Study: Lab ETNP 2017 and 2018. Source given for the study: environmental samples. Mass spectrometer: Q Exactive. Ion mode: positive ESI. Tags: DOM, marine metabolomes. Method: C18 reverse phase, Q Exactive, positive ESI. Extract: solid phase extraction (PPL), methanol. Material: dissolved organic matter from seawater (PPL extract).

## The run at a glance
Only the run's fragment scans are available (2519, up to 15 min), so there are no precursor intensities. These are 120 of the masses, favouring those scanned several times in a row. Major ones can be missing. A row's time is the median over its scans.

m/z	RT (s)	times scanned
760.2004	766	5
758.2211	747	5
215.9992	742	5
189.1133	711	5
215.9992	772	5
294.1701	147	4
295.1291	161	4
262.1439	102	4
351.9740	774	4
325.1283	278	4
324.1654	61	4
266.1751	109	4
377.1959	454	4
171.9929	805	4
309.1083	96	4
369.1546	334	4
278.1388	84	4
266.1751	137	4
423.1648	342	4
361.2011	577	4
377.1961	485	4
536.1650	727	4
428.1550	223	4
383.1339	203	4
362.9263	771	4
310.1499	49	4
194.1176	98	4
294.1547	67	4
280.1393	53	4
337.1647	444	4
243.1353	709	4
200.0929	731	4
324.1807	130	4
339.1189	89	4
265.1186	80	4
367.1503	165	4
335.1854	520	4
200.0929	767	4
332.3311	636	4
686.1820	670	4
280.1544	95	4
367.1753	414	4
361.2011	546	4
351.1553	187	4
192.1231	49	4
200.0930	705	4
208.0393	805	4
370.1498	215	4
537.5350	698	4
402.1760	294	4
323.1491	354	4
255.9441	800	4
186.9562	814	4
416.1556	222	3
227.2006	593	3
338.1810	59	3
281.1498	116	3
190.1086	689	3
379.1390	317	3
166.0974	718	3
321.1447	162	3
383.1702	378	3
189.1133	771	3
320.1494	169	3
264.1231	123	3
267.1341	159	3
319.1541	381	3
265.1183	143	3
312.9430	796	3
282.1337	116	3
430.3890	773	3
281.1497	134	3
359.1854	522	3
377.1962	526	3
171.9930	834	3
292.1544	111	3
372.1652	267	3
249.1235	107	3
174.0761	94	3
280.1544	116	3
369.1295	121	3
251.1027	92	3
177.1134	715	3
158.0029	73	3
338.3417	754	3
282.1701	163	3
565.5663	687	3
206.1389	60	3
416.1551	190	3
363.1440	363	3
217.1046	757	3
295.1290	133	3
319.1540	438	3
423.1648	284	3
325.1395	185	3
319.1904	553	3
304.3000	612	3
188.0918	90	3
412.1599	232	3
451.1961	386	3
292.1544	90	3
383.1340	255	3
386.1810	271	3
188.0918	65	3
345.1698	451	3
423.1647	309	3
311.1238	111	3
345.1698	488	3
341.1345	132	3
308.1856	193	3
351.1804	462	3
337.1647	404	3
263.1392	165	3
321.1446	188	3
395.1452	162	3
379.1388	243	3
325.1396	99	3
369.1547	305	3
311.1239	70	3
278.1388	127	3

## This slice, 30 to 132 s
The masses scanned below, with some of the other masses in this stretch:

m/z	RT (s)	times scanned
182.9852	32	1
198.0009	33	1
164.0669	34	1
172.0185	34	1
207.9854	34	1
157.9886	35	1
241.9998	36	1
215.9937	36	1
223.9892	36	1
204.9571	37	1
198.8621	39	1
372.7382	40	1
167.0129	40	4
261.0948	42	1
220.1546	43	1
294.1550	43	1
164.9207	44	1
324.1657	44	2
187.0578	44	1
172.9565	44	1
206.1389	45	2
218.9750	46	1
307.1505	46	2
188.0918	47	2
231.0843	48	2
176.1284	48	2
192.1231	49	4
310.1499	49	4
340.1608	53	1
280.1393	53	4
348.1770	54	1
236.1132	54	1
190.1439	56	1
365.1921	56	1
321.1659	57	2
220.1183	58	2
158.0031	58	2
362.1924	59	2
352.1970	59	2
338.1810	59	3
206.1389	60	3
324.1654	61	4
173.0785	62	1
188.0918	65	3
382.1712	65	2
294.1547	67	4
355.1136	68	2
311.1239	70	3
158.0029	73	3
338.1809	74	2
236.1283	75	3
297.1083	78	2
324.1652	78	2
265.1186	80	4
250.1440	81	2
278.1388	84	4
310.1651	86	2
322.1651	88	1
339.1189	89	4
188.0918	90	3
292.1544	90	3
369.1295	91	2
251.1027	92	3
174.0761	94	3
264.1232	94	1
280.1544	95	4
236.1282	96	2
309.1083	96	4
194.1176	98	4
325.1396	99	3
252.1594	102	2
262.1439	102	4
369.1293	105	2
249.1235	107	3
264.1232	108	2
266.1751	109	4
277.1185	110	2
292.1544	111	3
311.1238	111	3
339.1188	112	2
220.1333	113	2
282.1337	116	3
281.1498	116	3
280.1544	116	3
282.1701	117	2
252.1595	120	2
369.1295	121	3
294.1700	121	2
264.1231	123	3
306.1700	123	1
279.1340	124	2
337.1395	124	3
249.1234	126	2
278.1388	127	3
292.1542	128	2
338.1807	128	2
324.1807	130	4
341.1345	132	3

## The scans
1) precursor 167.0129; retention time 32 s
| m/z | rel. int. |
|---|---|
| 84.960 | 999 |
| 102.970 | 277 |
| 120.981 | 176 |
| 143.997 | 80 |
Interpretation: Reads as inorganic or metal-containing ion.

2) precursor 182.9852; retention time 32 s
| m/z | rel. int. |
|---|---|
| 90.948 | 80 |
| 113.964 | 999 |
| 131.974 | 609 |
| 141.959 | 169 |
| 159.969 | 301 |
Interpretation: Reads as inorganic or metal-containing ion.

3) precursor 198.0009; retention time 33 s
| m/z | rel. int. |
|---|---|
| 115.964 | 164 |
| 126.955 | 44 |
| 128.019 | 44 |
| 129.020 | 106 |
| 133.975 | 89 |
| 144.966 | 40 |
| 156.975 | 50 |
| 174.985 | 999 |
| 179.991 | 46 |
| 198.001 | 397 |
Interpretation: Reads as inorganic or metal-containing ion.

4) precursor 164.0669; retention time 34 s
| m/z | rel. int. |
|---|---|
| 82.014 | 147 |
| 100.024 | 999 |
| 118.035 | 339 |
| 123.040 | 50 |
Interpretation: Reads as magnesium adduct ion (MgC6H10N3O+).

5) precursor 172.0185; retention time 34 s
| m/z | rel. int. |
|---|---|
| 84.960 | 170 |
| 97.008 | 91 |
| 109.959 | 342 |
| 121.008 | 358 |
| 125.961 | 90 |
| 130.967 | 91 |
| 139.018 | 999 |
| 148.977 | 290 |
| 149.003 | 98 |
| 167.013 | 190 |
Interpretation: Reads as calcium adduct ion (CaC7H6N3+).

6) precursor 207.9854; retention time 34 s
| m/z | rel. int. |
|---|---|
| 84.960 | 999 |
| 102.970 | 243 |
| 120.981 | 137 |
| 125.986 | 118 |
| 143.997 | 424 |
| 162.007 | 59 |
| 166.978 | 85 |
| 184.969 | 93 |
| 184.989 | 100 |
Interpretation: Reads as inorganic or metal-containing ion.

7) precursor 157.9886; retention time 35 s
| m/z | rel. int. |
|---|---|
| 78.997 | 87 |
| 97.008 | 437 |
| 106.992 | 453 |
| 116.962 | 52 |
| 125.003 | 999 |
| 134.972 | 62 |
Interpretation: Reads as calcium adduct ion (CaC5H5NONa+).

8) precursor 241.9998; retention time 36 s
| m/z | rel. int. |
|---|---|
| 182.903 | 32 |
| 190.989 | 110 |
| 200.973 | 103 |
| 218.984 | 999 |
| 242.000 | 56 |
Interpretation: Reads as inorganic or metal-containing ion.

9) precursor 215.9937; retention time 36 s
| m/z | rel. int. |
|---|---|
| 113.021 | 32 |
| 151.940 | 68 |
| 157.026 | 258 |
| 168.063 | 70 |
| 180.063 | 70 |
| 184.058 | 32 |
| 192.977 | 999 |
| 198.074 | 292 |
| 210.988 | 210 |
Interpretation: Reads as inorganic or metal-containing ion. This scan alone may not settle the call.

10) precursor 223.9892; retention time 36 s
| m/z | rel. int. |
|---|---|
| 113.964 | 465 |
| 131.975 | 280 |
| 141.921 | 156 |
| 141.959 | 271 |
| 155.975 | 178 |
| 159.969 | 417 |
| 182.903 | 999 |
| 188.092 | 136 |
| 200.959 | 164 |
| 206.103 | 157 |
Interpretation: Reads as inorganic or metal-containing ion.

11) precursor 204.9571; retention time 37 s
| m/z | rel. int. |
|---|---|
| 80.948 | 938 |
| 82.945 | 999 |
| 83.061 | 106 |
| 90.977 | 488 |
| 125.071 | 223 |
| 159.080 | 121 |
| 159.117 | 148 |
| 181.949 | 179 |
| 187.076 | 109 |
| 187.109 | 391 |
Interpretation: Reads as inorganic or metal-containing ion. This scan alone may not settle the call.

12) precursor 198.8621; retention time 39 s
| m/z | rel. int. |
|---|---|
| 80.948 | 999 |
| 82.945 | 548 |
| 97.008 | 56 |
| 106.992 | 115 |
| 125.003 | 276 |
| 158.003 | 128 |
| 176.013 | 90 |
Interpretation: Reads as inorganic or metal-containing ion. This scan alone may not settle the call.

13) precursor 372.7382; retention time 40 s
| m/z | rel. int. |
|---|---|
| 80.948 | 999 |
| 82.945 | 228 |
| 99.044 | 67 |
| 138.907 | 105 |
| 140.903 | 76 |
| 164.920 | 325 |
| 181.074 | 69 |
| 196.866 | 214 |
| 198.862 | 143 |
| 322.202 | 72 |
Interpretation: Reads as inorganic or metal-containing ion.

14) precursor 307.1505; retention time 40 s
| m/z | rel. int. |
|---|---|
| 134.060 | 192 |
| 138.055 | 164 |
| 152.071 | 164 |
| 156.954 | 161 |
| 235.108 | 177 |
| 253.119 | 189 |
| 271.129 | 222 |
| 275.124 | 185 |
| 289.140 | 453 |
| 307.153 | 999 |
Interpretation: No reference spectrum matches. Formula candidates: C12H23N2O7+, score 0.55. The first would be C12H22N2O7 as [M+H]+. Assuming C12H23N2O7+: assigned product ions: 289.140 C12H21N2O6+, 275.124 C11H19N2O6+, 271.129 C12H19N2O5+, 253.119 C12H17N2O4+, 235.108 C12H15N2O3+, 152.071 C8H10NO2+, 138.055 C7H8NO2+, 134.060 C8H8NO+. Precursor loses H2O to 289.140, CH4O to 275.124, 2 H2O to 271.129, 3 H2O to 253.119.

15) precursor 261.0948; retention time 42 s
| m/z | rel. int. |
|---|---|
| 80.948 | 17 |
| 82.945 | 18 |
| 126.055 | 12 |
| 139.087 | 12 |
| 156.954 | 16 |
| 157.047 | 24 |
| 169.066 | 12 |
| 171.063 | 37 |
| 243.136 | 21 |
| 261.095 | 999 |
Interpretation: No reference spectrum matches. No formula scored well. Fragments with one fitting formula: 139.087 C7H11N2O+, 126.055 C6H8NO2+.

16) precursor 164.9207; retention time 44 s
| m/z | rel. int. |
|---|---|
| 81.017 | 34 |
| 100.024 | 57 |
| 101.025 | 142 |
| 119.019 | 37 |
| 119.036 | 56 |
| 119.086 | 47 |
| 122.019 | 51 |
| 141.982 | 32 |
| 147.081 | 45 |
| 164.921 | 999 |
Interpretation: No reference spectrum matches. No formula scored well.

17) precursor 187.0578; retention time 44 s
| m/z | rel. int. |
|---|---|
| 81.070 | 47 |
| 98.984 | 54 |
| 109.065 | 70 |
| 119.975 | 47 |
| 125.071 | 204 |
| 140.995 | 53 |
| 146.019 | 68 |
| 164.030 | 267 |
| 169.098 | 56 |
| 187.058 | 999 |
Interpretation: Ion formula probably C6H12NaO5+. This scan alone may not settle the call.

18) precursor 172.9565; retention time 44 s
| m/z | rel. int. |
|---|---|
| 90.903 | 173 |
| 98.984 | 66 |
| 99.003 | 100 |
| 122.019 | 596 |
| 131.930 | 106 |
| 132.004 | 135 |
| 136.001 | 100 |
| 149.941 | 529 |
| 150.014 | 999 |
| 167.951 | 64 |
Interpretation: Reads as iron adduct ion (FeC4H6N2Cl+). This scan alone may not settle the call.

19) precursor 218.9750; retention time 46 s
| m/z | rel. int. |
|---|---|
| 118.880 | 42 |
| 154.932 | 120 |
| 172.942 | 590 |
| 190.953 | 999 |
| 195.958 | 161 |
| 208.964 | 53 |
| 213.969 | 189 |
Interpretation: Reads as inorganic or metal-containing ion.

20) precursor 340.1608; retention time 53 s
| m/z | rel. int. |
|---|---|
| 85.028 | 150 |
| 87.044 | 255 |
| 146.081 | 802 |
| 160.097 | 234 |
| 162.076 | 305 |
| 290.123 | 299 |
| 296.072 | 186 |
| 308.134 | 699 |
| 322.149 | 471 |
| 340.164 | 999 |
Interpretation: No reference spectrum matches. No formula scored well. Precursor loses CH4O to 308.134, C6H12O6 to 160.097. Fragments with one fitting formula: 162.076 C6H12NO4+, 160.097 C7H14NO3+, 146.081 C6H12NO3+, 87.044 C4H7O2+, 85.028 C4H5O2+.

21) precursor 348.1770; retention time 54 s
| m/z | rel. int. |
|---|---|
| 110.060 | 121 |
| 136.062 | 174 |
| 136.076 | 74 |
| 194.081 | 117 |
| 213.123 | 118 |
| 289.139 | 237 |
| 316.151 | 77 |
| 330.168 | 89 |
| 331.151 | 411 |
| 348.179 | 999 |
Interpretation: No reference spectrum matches. No formula scored well. Precursor loses NH3 to 331.151, H2O to 330.168, CH4O to 316.151. Fragments with one fitting formula: 136.076 C8H10NO+, 136.062 C5H6N5+, 110.060 C6H8NO+.

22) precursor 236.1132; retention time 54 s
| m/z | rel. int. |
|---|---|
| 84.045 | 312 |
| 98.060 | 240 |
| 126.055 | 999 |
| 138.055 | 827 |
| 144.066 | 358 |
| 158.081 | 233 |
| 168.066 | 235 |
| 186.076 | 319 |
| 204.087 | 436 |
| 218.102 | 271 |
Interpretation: Likely Methyl 2-acetamido-2-deoxy-glucopyranoside, COC1OC(CO)C(O)C(O)C1NC(C)=O or a close isomer (C9H17NO6, [M+H]+).
Peaks:
  m/z 84.045 C4H6NO+ (loss of C5H12O5)
  m/z 98.060 C5H8NO+ (loss of C4H10O5)
  m/z 126.055 C6H8NO2+
  m/z 138.055 C7H8NO2+
  m/z 144.066 C6H10NO3+ (loss of C3H8O3)
  m/z 158.081 C7H12NO3+ (loss of C2H6O3)
  m/z 168.066 C8H10NO3+
  m/z 186.076 C8H12NO4+
  m/z 204.087 C8H14NO5+ (loss of CH4O)
  m/z 218.102 C9H16NO5+ (loss of H2O)

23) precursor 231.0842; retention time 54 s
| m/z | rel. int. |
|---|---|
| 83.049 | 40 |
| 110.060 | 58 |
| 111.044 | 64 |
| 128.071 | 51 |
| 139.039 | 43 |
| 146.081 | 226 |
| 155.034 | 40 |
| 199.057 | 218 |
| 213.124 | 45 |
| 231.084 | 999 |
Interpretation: C8H16NaO6+; most likely C8H16O6 as [M+Na]+. No structure assigned.

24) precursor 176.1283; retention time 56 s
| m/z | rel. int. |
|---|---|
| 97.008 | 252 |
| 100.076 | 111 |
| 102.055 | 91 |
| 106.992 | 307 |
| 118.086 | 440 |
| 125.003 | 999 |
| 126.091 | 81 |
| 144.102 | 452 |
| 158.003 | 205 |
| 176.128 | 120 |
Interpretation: Composition C8H18NO3+; not identified further. This scan alone may not settle the call. Much of the strong signal is not assigned to this ion.

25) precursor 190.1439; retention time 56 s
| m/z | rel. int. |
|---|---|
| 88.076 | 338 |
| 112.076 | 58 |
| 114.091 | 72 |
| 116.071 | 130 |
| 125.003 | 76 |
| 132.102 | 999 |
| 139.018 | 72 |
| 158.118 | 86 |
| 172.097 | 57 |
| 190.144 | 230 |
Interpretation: C9H20NO3+; most likely C9H19NO3 as [M+H]+. No structure assigned.
Peaks:
  m/z 88.076 C4H10NO+ (loss of C5H10O2)
  m/z 112.076 C6H10NO+
  m/z 114.091 C6H12NO+ (loss of C3H8O2)
  m/z 116.071 C5H10NO2+ (loss of C4H10O)
  m/z 132.102 C6H14NO2+ (loss of C3H6O)
  m/z 158.118 C8H16NO2+ (loss of CH4O)
  m/z 190.144 C9H20NO3+ precursor
Chance of each structure for C9H19NO3 [M+H]+:
  CC(=O)CC(C)NCCOCCO (in silico), p=4%
  4-(dimethylamino)-6-methoxy-2-methyloxan-3-ol, COC1CC(N(C)C)C(O)C(C)O1, p=3%
  CC(C)CC(NC(C)CO)C(=O)O, p=3%
  other, p=90%

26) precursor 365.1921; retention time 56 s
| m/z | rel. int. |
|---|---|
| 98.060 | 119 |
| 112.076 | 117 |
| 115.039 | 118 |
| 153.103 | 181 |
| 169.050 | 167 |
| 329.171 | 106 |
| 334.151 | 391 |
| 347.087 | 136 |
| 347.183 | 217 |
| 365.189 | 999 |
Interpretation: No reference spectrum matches. No formula scored well. Precursor loses H2O to 347.183, CH5N to 334.151, 2 H2O to 329.171. Fragments with one fitting formula: 169.050 C8H9O4+, 153.103 C8H13N2O+, 115.039 C5H7O3+, 112.076 C6H10NO+, 98.060 C5H8NO+.

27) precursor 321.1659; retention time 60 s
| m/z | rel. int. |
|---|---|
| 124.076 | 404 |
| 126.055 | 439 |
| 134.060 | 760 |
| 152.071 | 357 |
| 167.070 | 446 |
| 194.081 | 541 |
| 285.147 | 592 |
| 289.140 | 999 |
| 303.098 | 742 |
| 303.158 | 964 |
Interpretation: Ion formula probably C13H25N2O7+.
Peaks:
  m/z 124.076 C7H10NO+ (loss of C6H15NO6)
  m/z 126.055 C6H8NO2+ (loss of C7H17NO5)
  m/z 134.060 C8H8NO+
  m/z 152.071 C8H10NO2+
  m/z 167.070 C9H11O3+
  m/z 194.081 C10H12NO3+
  m/z 289.140 C12H21N2O6+ (loss of CH4O)

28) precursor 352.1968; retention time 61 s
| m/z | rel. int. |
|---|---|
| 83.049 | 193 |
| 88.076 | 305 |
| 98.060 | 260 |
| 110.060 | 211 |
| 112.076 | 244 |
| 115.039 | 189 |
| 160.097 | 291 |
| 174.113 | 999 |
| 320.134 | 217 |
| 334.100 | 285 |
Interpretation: C15H30NO8+; most likely C15H29NO8 as [M+H]+. No structure assigned. This scan alone may not settle the call.
Peaks:
  m/z 83.049 C5H7O+
  m/z 88.076 C4H10NO+
  m/z 98.060 C5H8NO+
  m/z 110.060 C6H8NO+
  m/z 112.076 C6H10NO+
  m/z 115.039 C5H7O3+
  m/z 160.097 C7H14NO3+ (loss of C8H16O5)
  m/z 174.113 C8H16NO3+ (loss of C7H14O5)

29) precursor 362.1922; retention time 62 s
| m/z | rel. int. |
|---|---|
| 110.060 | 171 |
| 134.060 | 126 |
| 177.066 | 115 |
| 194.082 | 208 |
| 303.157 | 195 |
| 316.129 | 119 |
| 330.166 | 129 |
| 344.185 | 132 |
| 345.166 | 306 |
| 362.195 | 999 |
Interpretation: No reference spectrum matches. No formula scored well. Precursor loses NH3 to 345.166, CH4O to 330.166. Fragments with one fitting formula: 110.060 C6H8NO+.

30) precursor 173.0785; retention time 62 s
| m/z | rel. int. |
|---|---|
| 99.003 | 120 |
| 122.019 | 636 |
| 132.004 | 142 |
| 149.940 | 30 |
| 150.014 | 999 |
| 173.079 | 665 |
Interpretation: Ion formula probably C6H14NaO4+. Much of the strong signal is not assigned to this ion.

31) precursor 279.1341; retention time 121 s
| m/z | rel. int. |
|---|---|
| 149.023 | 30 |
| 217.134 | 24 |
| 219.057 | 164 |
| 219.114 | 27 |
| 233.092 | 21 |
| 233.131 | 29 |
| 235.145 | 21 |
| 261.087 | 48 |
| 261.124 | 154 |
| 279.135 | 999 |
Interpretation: Ion formula probably C14H19N2O4+. This scan alone may not settle the call.
Peaks:
  m/z 149.023 C8H5O3+ (loss of C6H14N2O)
  m/z 217.134 C13H17N2O+ (loss of CH2O3)
  m/z 219.114 C12H15N2O2+ (loss of C2H4O2)
  m/z 233.092 C12H13N2O3+ (loss of C2H6O)
  m/z 235.145 C13H19N2O2+ (loss of CO2)
  m/z 261.124 C14H17N2O3+ (loss of H2O)
  m/z 279.135 C14H19N2O4+ precursor

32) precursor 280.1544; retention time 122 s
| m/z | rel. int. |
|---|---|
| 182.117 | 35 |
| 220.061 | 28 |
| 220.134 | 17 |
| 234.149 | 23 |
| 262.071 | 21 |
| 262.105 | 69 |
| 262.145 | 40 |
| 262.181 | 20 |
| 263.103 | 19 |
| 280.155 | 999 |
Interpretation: Composition C15H22NO4+; not identified further.
Peaks:
  m/z 182.117 C10H16NO2+ (loss of C5H6O2)
  m/z 220.134 C13H18NO2+ (loss of C2H4O2)
  m/z 234.149 C14H20NO2+ (loss of CH2O2)
  m/z 262.145 C15H20NO3+ (loss of H2O)
  m/z 280.155 C15H22NO4+ precursor

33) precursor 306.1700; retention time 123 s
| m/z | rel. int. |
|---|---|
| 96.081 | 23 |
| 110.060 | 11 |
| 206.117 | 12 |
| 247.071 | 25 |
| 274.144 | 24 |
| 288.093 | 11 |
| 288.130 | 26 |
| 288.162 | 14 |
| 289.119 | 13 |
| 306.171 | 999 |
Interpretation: Ion formula probably C17H24NO4+.
Peaks:
  m/z 96.081 C6H10N+
  m/z 110.060 C6H8NO+ (loss of C11H16O3)
  m/z 206.117 C12H16NO2+ (loss of C5H8O2)
  m/z 274.144 C16H20NO3+ (loss of CH4O)
  m/z 306.171 C17H24NO4+ precursor

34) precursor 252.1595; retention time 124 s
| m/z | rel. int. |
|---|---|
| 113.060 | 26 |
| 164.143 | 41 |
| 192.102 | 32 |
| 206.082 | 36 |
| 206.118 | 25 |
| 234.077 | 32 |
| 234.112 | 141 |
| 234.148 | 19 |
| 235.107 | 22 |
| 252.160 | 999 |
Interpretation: Ion formula probably C14H22NO3+.

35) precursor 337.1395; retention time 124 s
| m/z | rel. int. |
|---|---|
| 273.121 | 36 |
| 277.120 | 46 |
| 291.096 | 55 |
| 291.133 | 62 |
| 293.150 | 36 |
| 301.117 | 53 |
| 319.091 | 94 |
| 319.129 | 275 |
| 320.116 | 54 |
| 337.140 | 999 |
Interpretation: Ion formula probably C16H21N2O6+.
Peaks:
  m/z 273.121 C12H19NO6+•
  m/z 293.150 C15H21N2O4+ (loss of CO2)
  m/z 301.117 C16H17N2O4+ (loss of 2 H2O)
  m/z 319.129 C16H19N2O5+ (loss of H2O)
  m/z 337.140 C16H21N2O6+ precursor

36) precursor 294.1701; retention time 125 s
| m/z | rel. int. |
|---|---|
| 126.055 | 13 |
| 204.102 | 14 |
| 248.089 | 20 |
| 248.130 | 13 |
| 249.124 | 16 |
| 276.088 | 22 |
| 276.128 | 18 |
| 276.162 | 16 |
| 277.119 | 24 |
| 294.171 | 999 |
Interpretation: Ion formula probably C16H24NO4+.
Peaks:
  m/z 126.055 C6H8NO2+ (loss of C10H16O2)
  m/z 204.102 C12H14NO2+ (loss of C4H10O2)
  m/z 294.171 C16H24NO4+ precursor

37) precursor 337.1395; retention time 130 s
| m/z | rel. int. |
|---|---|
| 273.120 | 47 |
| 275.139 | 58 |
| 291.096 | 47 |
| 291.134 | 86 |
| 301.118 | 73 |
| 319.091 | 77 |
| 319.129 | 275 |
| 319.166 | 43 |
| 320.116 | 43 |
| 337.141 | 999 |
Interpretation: C16H21N2O6+; most likely C16H20N2O6 as [M+H]+. No structure assigned.
Peaks:
  m/z 273.120 C12H19NO6+•
  m/z 275.139 C15H19N2O3+ (loss of CH2O3)
  m/z 291.134 C15H19N2O4+ (loss of CH2O2)
  m/z 301.118 C16H17N2O4+ (loss of 2 H2O)
  m/z 319.129 C16H19N2O5+ (loss of H2O)
  m/z 337.141 C16H21N2O6+ precursor

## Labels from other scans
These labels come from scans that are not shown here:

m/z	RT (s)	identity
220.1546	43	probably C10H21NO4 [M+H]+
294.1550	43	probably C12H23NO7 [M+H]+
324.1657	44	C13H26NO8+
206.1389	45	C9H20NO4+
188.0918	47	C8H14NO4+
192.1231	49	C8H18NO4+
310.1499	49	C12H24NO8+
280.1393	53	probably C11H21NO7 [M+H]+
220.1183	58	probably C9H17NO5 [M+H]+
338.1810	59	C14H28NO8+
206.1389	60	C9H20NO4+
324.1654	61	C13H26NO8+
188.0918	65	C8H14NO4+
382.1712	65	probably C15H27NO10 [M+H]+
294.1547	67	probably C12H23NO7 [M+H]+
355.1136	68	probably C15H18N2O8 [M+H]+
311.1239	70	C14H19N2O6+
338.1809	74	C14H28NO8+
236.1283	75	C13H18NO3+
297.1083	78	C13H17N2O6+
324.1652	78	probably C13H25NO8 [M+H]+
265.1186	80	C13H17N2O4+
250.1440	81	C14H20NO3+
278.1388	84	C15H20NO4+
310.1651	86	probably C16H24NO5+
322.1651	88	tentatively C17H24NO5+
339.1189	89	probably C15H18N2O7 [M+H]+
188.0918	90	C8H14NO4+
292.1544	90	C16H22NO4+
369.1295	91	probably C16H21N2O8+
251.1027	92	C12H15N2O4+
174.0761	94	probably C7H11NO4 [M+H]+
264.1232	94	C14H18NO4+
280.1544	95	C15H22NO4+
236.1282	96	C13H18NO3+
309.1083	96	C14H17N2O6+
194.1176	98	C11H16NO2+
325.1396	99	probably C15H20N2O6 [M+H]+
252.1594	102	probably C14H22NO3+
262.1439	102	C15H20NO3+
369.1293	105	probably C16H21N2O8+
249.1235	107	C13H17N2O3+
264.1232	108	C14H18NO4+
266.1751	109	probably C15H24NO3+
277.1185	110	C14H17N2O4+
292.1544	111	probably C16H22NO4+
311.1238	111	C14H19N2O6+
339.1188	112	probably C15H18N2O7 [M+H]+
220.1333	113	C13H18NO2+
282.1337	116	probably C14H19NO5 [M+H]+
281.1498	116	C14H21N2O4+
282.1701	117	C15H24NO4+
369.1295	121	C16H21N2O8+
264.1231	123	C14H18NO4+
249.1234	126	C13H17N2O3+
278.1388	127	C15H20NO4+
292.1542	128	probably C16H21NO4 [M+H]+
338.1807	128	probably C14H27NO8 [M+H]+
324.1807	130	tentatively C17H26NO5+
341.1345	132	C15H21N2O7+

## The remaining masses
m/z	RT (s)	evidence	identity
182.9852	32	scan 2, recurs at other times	probably an inorganic or metal-containing ion (perhaps background, or a peak's tail)
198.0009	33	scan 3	probably an inorganic or metal-containing ion
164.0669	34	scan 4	probably a magnesium adduct ion
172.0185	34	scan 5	probably a calcium adduct ion
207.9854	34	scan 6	probably an inorganic or metal-containing ion
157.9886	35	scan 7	probably a calcium adduct ion
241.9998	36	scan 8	probably an inorganic or metal-containing ion
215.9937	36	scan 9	probably an inorganic or metal-containing ion
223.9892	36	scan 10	probably an inorganic or metal-containing ion
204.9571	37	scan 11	probably an inorganic or metal-containing ion
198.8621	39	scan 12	probably an inorganic or metal-containing ion
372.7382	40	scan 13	probably an inorganic or metal-containing ion
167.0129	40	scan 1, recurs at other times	probably an inorganic or metal-containing ion (perhaps background, or a peak's tail)
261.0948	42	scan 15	unknown
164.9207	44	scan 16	unknown
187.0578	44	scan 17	tentatively C6H12NaO5+
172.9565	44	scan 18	probably an iron adduct ion
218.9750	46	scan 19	probably an inorganic or metal-containing ion
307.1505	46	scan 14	unknown
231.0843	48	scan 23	probably C8H16O6 [M+Na]+
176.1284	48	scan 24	probably C8H18NO3+ (the spectrum may be mixed)
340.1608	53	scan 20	unknown
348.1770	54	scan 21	unknown
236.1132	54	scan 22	likely Methyl 2-acetamido-2-deoxy-glucopyranoside or an isomer, C9H17NO6 [M+H]+
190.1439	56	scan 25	probably C9H19NO3 [M+H]+
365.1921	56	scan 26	unknown
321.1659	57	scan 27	tentatively C13H25N2O7+
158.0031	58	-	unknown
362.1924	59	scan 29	unknown
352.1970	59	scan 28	probably C15H29NO8 [M+H]+
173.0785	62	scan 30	tentatively C6H14NaO4+ (the spectrum may be mixed)
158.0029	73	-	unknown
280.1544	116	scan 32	C15H22NO4+
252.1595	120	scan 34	tentatively C14H22NO3+
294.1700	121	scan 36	tentatively C16H24NO4+
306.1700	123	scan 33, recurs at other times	tentatively C17H24NO4+ (perhaps background, or a peak's tail)
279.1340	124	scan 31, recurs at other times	tentatively C14H19N2O4+ (perhaps background, or a peak's tail)
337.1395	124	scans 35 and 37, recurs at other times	probably C16H20N2O6 [M+H]+ (perhaps background, or a peak's tail)